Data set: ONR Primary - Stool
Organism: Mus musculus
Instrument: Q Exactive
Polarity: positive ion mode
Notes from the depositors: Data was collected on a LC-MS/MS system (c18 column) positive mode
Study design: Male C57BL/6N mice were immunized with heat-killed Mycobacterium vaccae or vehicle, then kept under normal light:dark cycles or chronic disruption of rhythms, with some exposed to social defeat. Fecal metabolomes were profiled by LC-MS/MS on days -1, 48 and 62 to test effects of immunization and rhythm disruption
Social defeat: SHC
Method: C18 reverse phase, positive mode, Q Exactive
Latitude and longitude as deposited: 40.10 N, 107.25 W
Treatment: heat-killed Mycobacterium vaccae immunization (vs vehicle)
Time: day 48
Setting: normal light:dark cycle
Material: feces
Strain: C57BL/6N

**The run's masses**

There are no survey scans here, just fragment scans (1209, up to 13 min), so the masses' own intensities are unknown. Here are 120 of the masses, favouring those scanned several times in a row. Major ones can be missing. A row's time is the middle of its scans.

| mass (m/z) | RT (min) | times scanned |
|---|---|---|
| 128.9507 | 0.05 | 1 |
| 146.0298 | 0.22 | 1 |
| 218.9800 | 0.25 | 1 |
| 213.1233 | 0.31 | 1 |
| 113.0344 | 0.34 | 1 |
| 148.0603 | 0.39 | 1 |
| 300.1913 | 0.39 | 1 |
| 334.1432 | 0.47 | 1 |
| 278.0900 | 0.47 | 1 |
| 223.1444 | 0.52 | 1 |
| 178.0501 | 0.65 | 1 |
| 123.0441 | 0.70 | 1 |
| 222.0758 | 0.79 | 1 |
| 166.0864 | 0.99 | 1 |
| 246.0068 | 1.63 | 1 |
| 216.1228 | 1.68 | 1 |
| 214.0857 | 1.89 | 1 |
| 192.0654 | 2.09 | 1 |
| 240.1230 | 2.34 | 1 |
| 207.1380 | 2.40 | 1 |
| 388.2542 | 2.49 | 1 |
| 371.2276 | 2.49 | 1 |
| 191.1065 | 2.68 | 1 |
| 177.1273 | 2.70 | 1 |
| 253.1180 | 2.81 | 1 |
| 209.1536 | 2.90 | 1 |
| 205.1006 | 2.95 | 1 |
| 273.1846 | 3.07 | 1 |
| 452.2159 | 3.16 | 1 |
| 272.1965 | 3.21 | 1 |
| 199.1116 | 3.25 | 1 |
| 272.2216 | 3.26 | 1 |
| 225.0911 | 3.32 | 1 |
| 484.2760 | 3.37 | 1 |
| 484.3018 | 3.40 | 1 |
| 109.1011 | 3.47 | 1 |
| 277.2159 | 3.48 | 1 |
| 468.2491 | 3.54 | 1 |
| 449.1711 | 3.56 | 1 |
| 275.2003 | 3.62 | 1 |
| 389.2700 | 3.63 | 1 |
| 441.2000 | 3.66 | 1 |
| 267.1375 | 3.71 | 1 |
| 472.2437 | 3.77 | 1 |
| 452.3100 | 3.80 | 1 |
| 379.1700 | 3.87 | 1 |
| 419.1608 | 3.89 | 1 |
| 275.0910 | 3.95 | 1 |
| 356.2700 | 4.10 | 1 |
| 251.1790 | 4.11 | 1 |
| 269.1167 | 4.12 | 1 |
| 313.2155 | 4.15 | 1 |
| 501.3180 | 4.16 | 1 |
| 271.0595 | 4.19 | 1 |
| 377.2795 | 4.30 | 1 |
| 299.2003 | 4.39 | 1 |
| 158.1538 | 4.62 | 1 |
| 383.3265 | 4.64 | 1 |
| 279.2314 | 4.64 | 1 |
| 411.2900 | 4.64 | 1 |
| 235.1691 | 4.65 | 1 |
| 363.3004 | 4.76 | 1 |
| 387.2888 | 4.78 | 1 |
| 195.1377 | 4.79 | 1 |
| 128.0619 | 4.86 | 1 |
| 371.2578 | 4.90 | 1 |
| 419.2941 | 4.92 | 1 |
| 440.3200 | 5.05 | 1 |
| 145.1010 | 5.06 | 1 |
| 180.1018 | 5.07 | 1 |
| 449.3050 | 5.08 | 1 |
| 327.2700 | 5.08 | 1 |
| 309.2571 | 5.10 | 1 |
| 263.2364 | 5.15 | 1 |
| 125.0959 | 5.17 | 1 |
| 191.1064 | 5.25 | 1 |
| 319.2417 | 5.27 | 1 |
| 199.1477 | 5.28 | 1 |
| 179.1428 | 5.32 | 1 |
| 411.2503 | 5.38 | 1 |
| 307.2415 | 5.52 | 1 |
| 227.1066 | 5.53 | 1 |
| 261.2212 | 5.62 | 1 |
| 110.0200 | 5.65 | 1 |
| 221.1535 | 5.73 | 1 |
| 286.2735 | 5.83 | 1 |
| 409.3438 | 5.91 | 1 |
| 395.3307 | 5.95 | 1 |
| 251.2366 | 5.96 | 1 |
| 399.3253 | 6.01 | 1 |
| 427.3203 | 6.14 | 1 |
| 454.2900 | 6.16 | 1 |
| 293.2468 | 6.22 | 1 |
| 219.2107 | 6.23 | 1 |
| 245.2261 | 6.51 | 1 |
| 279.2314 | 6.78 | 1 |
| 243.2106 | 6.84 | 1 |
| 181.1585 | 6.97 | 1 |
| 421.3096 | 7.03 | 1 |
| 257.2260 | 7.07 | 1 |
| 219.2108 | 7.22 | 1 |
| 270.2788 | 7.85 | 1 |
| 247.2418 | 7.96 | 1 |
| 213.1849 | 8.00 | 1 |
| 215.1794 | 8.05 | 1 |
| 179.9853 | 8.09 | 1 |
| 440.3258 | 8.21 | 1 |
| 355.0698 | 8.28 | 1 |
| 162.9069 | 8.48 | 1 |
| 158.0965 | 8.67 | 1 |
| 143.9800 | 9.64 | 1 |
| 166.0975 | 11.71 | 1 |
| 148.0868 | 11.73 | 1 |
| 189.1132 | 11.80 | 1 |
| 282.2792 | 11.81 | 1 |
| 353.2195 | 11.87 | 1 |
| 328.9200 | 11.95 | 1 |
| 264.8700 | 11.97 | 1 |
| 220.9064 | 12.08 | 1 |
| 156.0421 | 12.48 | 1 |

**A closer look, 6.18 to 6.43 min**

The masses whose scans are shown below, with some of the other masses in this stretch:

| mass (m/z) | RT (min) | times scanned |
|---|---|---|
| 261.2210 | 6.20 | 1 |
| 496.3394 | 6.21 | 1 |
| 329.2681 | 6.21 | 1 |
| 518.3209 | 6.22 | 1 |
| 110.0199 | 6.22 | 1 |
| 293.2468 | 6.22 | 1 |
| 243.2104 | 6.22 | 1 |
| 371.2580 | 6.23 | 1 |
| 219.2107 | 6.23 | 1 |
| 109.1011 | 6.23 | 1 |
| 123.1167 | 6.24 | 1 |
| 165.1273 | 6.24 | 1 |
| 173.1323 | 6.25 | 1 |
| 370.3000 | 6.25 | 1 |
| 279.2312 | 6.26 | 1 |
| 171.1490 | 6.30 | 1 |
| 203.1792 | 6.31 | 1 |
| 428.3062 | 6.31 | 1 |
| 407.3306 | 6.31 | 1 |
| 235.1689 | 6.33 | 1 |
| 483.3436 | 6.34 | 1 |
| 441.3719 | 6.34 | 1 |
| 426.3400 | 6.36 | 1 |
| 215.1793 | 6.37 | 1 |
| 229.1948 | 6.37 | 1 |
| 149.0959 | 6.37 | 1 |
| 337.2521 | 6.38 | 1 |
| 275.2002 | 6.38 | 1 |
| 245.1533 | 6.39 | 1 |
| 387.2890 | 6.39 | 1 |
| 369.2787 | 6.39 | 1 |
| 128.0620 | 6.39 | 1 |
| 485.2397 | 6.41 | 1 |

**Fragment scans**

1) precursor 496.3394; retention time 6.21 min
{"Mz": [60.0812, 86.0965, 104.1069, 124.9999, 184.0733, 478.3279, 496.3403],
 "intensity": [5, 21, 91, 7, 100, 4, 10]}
LPC 16:0, C24H50NO7P, [M+H]+; lysophosphatidylcholine by its class-specific fragments.
Peak formulas, by exact mass: 60.0812 = C3H10N+; 86.0965 = C5H12N+; 104.1069 = C5H14NO+; 124.9999 = C2H6O4P+; 184.0733 = C5H15NO4P+; 496.3403 = C24H51NO7P+ precursor

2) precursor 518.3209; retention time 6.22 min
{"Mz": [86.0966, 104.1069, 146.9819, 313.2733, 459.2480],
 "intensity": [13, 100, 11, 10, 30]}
Appears at about the same time as scan 1, and the two masses fit one molecule, C24H50NO7P, as [M+H]+ there and [M+Na]+ here. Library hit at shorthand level: LPC 16:0 | C24H50NO7P | [M+Na]+. The spectrum gives chain length, not branching or attachment site.
Peak formulas, by exact mass: 86.0966 = C5H12N+; 104.1069 = C5H14NO+; 146.9819 = C2H5NaO4P+; 313.2733 = C19H37O3+; 459.2480 = C21H41NaO7P+ loss of C3H9N

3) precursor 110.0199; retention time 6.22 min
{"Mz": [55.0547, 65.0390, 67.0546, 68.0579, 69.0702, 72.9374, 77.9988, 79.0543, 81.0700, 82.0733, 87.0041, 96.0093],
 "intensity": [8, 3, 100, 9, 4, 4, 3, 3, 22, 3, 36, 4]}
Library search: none. Formula: undetermined.

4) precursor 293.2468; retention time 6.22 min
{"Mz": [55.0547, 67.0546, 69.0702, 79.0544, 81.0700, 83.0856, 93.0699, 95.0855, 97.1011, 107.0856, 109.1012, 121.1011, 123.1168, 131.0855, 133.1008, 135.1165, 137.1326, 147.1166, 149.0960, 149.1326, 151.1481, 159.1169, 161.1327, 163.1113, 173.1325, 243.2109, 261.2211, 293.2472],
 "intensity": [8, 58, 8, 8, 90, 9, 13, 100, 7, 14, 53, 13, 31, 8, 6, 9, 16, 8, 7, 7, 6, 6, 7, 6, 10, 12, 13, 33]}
Tentatively the lipid FA 18:3 methyl ester (C19H32O2, [M+H]+).
Peak formulas, by exact mass: 55.0547 = C4H7+; 67.0546 = C5H7+; 69.0702 = C5H9+; 79.0544 = C6H7+; 81.0700 = C6H9+; 83.0856 = C6H11+; 93.0699 = C7H9+; 95.0855 = C7H11+; 97.1011 = C7H13+; 107.0856 = C8H11+; 109.1012 = C8H13+; 121.1011 = C9H13+; 123.1168 = C9H15+; 131.0855 = C10H11+; 133.1008 = C10H13+; 135.1165 = C10H15+; 137.1326 = C10H17+; 147.1166 = C11H15+; 149.0960 = C10H13O+; 149.1326 = C11H17+; 151.1481 = C11H19+; 159.1169 = C12H15+; 161.1327 = C12H17+; 163.1113 = C11H15O+; 243.2109 = C18H27+; 261.2211 = C18H29O+ loss of CH4O; 293.2472 = C19H33O2+ precursor

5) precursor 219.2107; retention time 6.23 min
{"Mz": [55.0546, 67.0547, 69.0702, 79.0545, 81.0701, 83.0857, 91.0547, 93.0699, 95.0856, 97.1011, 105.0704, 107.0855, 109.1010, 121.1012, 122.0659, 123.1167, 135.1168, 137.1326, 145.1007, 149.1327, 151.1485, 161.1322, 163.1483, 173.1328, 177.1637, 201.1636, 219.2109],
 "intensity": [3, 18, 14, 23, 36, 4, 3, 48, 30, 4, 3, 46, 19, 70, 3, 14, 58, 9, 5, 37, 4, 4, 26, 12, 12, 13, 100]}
Composition C16H27+; not identified further.
Peak formulas, by exact mass: 67.0547 = C5H7+; 69.0702 = C5H9+; 79.0545 = C6H7+; 81.0701 = C6H9+; 83.0857 = C6H11+; 93.0699 = C7H9+; 95.0856 = C7H11+; 97.1011 = C7H13+; 107.0855 = C8H11+; 109.1010 = C8H13+; 121.1012 = C9H13+ loss of C7H14; 123.1167 = C9H15+ loss of C7H12; 135.1168 = C10H15+ loss of C6H12; 137.1326 = C10H17+ loss of C6H10; 149.1327 = C11H17+ loss of C5H10; 151.1485 = C11H19+ loss of C5H8; 161.1322 = C12H17+ loss of C4H10; 163.1483 = C12H19+ loss of C4H8; 177.1637 = C13H21+ loss of C3H6; 219.2109 = C16H27+ precursor

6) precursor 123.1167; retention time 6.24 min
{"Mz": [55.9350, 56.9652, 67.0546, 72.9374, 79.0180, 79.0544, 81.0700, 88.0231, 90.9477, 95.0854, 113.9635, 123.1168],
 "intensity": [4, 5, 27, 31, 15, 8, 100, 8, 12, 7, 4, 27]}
Composition C9H15+; not identified further.
Peak formulas, by exact mass: 67.0546 = C5H7+ loss of C4H8; 79.0544 = C6H7+ loss of C3H8; 81.0700 = C6H9+ loss of C3H6; 95.0854 = C7H11+ loss of C2H4; 123.1168 = C9H15+ precursor

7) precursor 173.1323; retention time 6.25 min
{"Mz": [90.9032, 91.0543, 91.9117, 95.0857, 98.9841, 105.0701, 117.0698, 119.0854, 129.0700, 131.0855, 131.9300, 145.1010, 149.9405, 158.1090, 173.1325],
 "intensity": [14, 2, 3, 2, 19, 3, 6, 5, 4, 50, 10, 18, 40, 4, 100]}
Composition C13H17+; not identified further.

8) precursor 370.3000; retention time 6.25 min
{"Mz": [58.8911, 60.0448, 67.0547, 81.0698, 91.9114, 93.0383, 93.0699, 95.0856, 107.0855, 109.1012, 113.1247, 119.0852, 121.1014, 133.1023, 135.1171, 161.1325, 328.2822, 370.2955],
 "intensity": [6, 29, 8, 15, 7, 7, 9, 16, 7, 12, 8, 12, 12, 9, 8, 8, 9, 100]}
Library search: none. Formula: undetermined. Low-mass fragments fit 161.1325 C12H17+, 135.1171 C10H15+, 121.1014 C9H13+, 119.0852 C9H11+, 109.1012 C8H13+, 107.0855 C8H11+, 95.0856 C7H11+, 93.0699 C7H9+, 81.0698 C6H9+, 67.0547 C5H7+, 60.0448 C2H6NO+.

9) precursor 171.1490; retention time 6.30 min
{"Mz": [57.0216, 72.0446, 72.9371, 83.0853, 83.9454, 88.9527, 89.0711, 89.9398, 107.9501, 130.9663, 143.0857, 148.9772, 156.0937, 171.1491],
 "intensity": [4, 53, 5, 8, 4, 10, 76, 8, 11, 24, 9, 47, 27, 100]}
[M+H]+ of C9H18N2O; best candidate, uncertain: 3-Cyclohexyl-1,1-dimethylurea, CN(C)C(=O)NC1CCCCC1.
Peak formulas, by exact mass: 72.0446 = C3H6NO+ loss of C6H13N; 83.0853 = C6H11+ loss of C3H8N2O; 89.0711 = C3H9N2O+ loss of C6H10; 171.1491 = C9H19N2O+ precursor
Possible structures for C9H18N2O [M+H]+ (probability): 3-Cyclohexyl-1,1-dimethylurea, CN(C)C(=O)NC1CCCCC1 (54%); other (46%)

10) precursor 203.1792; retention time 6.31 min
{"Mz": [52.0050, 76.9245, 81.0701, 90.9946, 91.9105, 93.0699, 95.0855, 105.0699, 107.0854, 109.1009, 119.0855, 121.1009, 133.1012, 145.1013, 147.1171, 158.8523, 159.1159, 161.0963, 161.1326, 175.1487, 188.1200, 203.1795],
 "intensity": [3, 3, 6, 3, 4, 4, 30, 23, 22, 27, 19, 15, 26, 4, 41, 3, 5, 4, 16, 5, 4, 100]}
Composition C15H23+; not identified further.
Peak formulas, by exact mass: 81.0701 = C6H9+; 93.0699 = C7H9+; 95.0855 = C7H11+; 105.0699 = C8H9+ loss of C7H14; 107.0854 = C8H11+ loss of C7H12; 109.1009 = C8H13+ loss of C7H10; 119.0855 = C9H11+ loss of C6H12; 121.1009 = C9H13+ loss of C6H10; 133.1012 = C10H13+ loss of C5H10; 145.1013 = C11H13+ loss of C4H10; 147.1171 = C11H15+ loss of C4H8; 159.1159 = C12H15+ loss of C3H8; 161.1326 = C12H17+ loss of C3H6; 175.1487 = C13H19+ loss of C2H4; 203.1795 = C15H23+ precursor

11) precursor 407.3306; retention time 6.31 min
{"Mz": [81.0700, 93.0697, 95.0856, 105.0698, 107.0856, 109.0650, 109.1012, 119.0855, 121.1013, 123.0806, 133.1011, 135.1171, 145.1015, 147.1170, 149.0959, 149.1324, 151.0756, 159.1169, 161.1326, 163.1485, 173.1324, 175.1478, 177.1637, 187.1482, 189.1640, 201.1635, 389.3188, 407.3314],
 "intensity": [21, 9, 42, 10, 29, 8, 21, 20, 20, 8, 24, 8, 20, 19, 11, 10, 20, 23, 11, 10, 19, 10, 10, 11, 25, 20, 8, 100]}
Composition C29H43O+; not identified further.
Peak formulas, by exact mass: 81.0700 = C6H9+; 93.0697 = C7H9+; 95.0856 = C7H11+; 105.0698 = C8H9+; 107.0856 = C8H11+; 109.0650 = C7H9O+; 109.1012 = C8H13+; 119.0855 = C9H11+; 121.1013 = C9H13+; 123.0806 = C8H11O+; 133.1011 = C10H13+; 135.1171 = C10H15+; 145.1015 = C11H13+; 147.1170 = C11H15+; 149.0959 = C10H13O+; 149.1324 = C11H17+; 159.1169 = C12H15+; 161.1326 = C12H17+; 163.1485 = C12H19+; 173.1324 = C13H17+; 175.1478 = C13H19+; 177.1637 = C13H21+; 187.1482 = C14H19+; 189.1640 = C14H21+; 201.1635 = C15H21+; 389.3188 = C29H41+ loss of H2O; 407.3314 = C29H43O+ precursor

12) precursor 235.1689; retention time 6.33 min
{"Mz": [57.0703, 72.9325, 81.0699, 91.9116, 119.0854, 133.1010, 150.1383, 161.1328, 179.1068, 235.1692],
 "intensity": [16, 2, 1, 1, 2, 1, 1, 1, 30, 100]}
[M+H]+ of C15H22O2, probably 3,5-Ditert-butyl-4-hydroxybenzaldehyde, CC(C)(C)c1cc(C=O)cc(C(C)(C)C)c1O.
Peak formulas, by exact mass: 57.0703 = C4H9+ (piece *C(C)(C)C); 81.0699 = C6H9+; 119.0854 = C9H11+; 133.1010 = C10H13+; 161.1328 = C12H17+ loss of C3H6O2; 179.1068 = C11H15O2+ (piece *c1cc(C=O)cc(C(C)(C)C)c1O); 235.1692 = C15H23O2+ precursor
Possible structures for C15H22O2 [M+H]+ (probability): 3,5-Ditert-butyl-4-hydroxybenzaldehyde, CC(C)(C)c1cc(C=O)cc(C(C)(C)C)c1O (87%); 3,5-Di-tert-butylsalicylaldehyde, CC(C)(C)c1cc(C=O)c(O)c(C(C)(C)C)c1 (6%); other (7%)

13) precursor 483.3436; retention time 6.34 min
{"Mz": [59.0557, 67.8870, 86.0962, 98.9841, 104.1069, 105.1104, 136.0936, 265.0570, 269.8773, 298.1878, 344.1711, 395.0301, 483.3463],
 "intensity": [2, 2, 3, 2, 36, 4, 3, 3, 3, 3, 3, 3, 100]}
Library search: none. Formula: undetermined. Low-mass fragments fit 104.1069 C5H14NO+, 86.0962 C5H12N+. Commonly read as 104.1069 (choline), though other structures fit.

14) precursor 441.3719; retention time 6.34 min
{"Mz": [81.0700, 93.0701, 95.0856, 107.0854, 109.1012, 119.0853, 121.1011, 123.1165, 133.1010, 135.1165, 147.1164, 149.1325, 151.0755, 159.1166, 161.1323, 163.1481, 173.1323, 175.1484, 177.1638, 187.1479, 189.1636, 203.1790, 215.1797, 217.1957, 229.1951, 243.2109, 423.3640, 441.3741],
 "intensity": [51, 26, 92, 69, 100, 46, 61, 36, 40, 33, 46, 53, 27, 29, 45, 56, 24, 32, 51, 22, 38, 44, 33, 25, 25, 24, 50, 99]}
Composition C30H49O2+; not identified further.
Peak formulas, by exact mass: 81.0700 = C6H9+; 93.0701 = C7H9+; 95.0856 = C7H11+; 107.0854 = C8H11+; 109.1012 = C8H13+; 119.0853 = C9H11+; 121.1011 = C9H13+; 123.1165 = C9H15+; 133.1010 = C10H13+; 135.1165 = C10H15+; 147.1164 = C11H15+; 149.1325 = C11H17+; 151.0755 = C9H11O2+; 159.1166 = C12H15+; 161.1323 = C12H17+; 163.1481 = C12H19+; 173.1323 = C13H17+; 175.1484 = C13H19+; 177.1638 = C13H21+; 187.1479 = C14H19+; 189.1636 = C14H21+; 203.1790 = C15H23+; 215.1797 = C16H23+; 217.1957 = C16H25+; 229.1951 = C17H25+; 243.2109 = C18H27+; 441.3741 = C30H49O2+ precursor

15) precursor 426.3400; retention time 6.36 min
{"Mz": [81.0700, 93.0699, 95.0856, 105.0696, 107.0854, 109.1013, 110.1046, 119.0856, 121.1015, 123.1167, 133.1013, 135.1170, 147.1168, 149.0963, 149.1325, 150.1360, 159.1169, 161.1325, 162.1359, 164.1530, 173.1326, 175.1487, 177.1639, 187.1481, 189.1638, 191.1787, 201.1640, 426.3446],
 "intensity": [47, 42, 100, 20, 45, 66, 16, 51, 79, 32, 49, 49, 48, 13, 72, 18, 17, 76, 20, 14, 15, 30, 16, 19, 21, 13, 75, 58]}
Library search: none. Ranked ion formulas (unconfirmed): C25H48NO2S+, score 0.19. Low-mass fragments fit 173.1326 C13H17+, 161.1325 C12H17+, 159.1169 C12H15+, 149.1325 C11H17+, 149.0963 C10H13O+, 147.1168 C11H15+, 135.1170 C10H15+, 133.1013 C10H13+, 123.1167 C9H15+, 121.1015 C9H13+, 119.0856 C9H11+, 109.1013 C8H13+, 107.0854 C8H11+, 105.0696 C8H9+, 95.0856 C7H11+, 93.0699 C7H9+, 81.0700 C6H9+.

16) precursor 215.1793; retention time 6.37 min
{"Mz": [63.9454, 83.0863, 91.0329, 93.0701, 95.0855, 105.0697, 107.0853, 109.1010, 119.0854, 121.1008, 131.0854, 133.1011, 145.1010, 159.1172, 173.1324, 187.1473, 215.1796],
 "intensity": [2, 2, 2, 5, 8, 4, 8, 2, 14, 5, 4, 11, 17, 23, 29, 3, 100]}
Composition C16H23+; not identified further.
Peak formulas, by exact mass: 83.0863 = C6H11+; 93.0701 = C7H9+; 95.0855 = C7H11+; 105.0697 = C8H9+; 107.0853 = C8H11+; 109.1010 = C8H13+; 119.0854 = C9H11+ loss of C7H12; 121.1008 = C9H13+ loss of C7H10; 131.0854 = C10H11+ loss of C6H12; 133.1011 = C10H13+ loss of C6H10; 145.1010 = C11H13+ loss of C5H10; 159.1172 = C12H15+ loss of C4H8; 173.1324 = C13H17+ loss of C3H6; 187.1473 = C14H19+ loss of C2H4; 215.1796 = C16H23+ precursor

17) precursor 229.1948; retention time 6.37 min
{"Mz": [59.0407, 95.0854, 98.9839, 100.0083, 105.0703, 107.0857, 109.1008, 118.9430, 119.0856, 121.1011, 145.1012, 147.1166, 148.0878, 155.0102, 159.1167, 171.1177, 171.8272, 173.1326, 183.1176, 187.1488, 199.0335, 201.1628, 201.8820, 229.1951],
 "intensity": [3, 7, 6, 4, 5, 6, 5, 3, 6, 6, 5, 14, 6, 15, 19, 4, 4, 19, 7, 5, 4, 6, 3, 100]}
Composition C17H25+; not identified further.
Peak formulas, by exact mass: 95.0854 = C7H11+; 105.0703 = C8H9+; 107.0857 = C8H11+; 109.1008 = C8H13+; 119.0856 = C9H11+; 121.1011 = C9H13+; 145.1012 = C11H13+ loss of C6H12; 147.1166 = C11H15+ loss of C6H10; 159.1167 = C12H15+ loss of C5H10; 171.1177 = C13H15+ loss of C4H10; 173.1326 = C13H17+ loss of C4H8; 187.1488 = C14H19+ loss of C3H6; 201.1628 = C15H21+ loss of C2H4; 229.1951 = C17H25+ precursor

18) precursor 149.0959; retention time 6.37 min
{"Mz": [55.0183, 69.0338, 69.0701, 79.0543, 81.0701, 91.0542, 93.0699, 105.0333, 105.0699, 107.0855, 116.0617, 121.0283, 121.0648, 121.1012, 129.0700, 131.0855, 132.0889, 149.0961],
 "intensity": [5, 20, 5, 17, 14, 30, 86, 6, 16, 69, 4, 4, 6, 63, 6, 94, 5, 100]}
Composition C10H13O+; not identified further.
Peak formulas, by exact mass: 55.0183 = C3H3O+ loss of C7H10; 69.0338 = C4H5O+ loss of C6H8; 69.0701 = C5H9+ loss of C5H4O; 79.0543 = C6H7+ loss of C4H6O; 81.0701 = C6H9+ loss of C4H4O; 91.0542 = C7H7+ loss of C3H6O; 93.0699 = C7H9+ loss of C3H4O; 105.0333 = C7H5O+ loss of C3H8; 105.0699 = C8H9+ loss of C2H4O; 107.0855 = C8H11+ loss of C2H2O; 121.0648 = C8H9O+ loss of C2H4; 121.1012 = C9H13+ loss of CO; 131.0855 = C10H11+ loss of H2O; 149.0961 = C10H13O+ precursor

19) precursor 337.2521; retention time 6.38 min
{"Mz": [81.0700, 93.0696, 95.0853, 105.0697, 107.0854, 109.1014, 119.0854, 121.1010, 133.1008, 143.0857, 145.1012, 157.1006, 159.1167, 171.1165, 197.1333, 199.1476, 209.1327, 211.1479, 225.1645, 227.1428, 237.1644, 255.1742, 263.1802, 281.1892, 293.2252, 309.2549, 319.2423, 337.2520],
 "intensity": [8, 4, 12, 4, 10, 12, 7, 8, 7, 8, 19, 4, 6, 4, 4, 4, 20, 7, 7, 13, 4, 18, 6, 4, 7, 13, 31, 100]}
Composition C24H33O+; not identified further.
Peak formulas, by exact mass: 81.0700 = C6H9+; 93.0696 = C7H9+; 95.0853 = C7H11+; 105.0697 = C8H9+; 107.0854 = C8H11+; 109.1014 = C8H13+; 119.0854 = C9H11+; 121.1010 = C9H13+; 133.1008 = C10H13+; 143.0857 = C11H11+; 145.1012 = C11H13+; 157.1006 = C12H13+; 159.1167 = C12H15+; 171.1165 = C13H15+; 197.1333 = C15H17+; 199.1476 = C15H19+; 209.1327 = C16H17+; 211.1479 = C16H19+; 225.1645 = C17H21+; 227.1428 = C16H19O+; 237.1644 = C18H21+; 255.1742 = C18H23O+ loss of C6H10; 263.1802 = C20H23+ loss of C4H10O; 281.1892 = C20H25O+ loss of C4H8; 319.2423 = C24H31+ loss of H2O; 337.2520 = C24H33O+ precursor

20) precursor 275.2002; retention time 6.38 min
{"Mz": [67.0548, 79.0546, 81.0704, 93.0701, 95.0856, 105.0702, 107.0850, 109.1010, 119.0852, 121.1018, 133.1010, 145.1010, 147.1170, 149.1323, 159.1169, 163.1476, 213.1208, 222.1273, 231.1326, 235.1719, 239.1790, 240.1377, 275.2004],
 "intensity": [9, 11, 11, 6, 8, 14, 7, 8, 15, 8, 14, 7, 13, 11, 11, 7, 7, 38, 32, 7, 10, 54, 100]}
Composition C18H27O2+; not identified further.
Peak formulas, by exact mass: 67.0548 = C5H7+; 79.0546 = C6H7+; 81.0704 = C6H9+; 93.0701 = C7H9+; 95.0856 = C7H11+; 105.0702 = C8H9+; 107.0850 = C8H11+; 109.1010 = C8H13+; 119.0852 = C9H11+; 121.1018 = C9H13+; 133.1010 = C10H13+; 145.1010 = C11H13+; 147.1170 = C11H15+; 149.1323 = C11H17+; 159.1169 = C12H15+; 163.1476 = C12H19+; 239.1790 = C18H23+ loss of 2 H2O; 275.2004 = C18H27O2+ precursor

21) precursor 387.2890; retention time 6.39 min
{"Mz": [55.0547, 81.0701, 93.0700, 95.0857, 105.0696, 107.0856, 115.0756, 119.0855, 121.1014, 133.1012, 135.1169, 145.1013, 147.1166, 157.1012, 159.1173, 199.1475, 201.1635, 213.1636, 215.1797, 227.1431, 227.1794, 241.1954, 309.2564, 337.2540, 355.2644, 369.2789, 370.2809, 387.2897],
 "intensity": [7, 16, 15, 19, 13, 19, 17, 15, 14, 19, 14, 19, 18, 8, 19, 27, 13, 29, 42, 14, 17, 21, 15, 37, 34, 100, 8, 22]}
[M+H-2H2O]+ of C25H42O5; a weak lead is Cholic Acid, Methyl Ester, COC(=O)CCC(C)C1CCC2C3C(O)CC4CC(O)CCC4(C)C3CC(O)C12C or something close to it. Class: Steroids and steroid derivatives.
Peak formulas, by exact mass: 55.0547 = C4H7+; 81.0701 = C6H9+; 93.0700 = C7H9+; 95.0857 = C7H11+; 105.0696 = C8H9+; 107.0856 = C8H11+; 115.0756 = C6H11O2+; 119.0855 = C9H11+; 121.1014 = C9H13+; 133.1012 = C10H13+; 135.1169 = C10H15+; 145.1013 = C11H13+; 147.1166 = C11H15+; 157.1012 = C12H13+; 159.1173 = C12H15+; 199.1475 = C15H19+; 201.1635 = C15H21+; 213.1636 = C16H21+; 215.1797 = C16H23+; 227.1431 = C16H19O+; 227.1794 = C17H23+; 241.1954 = C18H25+; 355.2644 = C24H35O2+ loss of CH4O; 369.2789 = C25H37O2+ loss of H2O; 387.2897 = C25H39O3+ precursor

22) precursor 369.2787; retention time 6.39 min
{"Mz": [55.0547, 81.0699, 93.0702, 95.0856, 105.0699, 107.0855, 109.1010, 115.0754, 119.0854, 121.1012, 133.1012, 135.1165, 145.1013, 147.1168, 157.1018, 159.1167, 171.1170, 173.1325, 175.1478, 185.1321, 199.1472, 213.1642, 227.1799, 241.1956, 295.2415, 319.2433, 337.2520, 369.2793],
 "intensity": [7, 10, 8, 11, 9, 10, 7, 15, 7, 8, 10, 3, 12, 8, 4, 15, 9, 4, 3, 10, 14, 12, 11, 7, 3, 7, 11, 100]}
Composition C25H37O2+; not identified further.
Peak formulas, by exact mass: 55.0547 = C4H7+; 81.0699 = C6H9+; 93.0702 = C7H9+; 95.0856 = C7H11+; 105.0699 = C8H9+; 107.0855 = C8H11+; 109.1010 = C8H13+; 115.0754 = C6H11O2+; 119.0854 = C9H11+; 121.1012 = C9H13+; 133.1012 = C10H13+; 135.1165 = C10H15+; 145.1013 = C11H13+; 147.1168 = C11H15+; 157.1018 = C12H13+; 159.1167 = C12H15+; 171.1170 = C13H15+; 173.1325 = C13H17+; 175.1478 = C13H19+; 185.1321 = C14H17+; 199.1472 = C15H19+; 213.1642 = C16H21+; 227.1799 = C17H23+; 241.1956 = C18H25+; 295.2415 = C22H31+ loss of C3H6O2; 337.2520 = C24H33O+ loss of CH4O; 369.2793 = C25H37O2+ precursor

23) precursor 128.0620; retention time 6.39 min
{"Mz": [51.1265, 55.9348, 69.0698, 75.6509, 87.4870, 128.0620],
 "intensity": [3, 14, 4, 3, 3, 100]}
Reads as inorganic or metal-containing ion. A better scan would help confirm this.

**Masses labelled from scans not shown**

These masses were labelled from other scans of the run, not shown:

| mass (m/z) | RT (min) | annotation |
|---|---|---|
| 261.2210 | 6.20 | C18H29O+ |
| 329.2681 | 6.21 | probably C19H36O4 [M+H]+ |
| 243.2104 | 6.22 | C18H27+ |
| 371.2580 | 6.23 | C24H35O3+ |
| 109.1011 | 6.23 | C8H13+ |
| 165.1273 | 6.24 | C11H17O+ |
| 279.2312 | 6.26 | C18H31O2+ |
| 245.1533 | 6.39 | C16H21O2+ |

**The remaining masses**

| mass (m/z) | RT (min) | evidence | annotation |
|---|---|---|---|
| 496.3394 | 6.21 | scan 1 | LPC 16:0, C24H50NO7P [M+H]+ |
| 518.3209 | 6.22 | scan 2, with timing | probably [M+Na]+ of the molecule that gives 496.3394 (LPC 16:0) |
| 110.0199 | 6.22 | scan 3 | unknown |
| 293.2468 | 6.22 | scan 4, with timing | tentatively FA 18:3 methyl ester, C19H32O2 [M+H]+, though it may just be [M+H-2H2O]+ of the molecule that gives 329.2681 (C19H36O4) |
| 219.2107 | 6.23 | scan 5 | C16H27+ |
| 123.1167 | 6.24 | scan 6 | C9H15+ |
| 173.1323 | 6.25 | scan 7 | probably C13H17+ |
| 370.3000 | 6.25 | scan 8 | unknown |
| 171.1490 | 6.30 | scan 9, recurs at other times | tentatively 3-Cyclohexyl-1,1-dimethylurea, C9H18N2O [M+H]+ (perhaps background, or a peak's tail) |
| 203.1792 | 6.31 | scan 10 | C15H23+ |
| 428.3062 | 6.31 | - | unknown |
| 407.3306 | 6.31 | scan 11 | C29H43O+ |
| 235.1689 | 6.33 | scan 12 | likely 3,5-Ditert-butyl-4-hydroxybenzaldehyde, C15H22O2 [M+H]+, usually a lab contaminant |
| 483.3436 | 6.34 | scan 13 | unknown |
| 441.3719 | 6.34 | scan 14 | C30H49O2+ |
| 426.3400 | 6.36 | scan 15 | unknown |
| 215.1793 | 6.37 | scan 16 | C16H23+ |
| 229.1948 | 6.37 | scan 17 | C17H25+ |
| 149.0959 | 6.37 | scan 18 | C10H13O+ |
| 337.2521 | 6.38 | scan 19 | C24H33O+ |
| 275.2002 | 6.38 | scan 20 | C18H27O2+ |
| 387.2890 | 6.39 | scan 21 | tentatively Cholic Acid, Methyl Ester or an isomer, C25H42O5 [M+H-2H2O]+ |
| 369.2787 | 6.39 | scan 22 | C25H37O2+ |
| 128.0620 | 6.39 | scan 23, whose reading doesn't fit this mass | unknown |
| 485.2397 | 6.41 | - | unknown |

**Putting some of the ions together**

- At 6.21 min, 2 masses probably come from one molecule, LPC 16:0 (C24H50NO7P): 496.3394 [M+H]+ and 518.3209 [M+Na]+.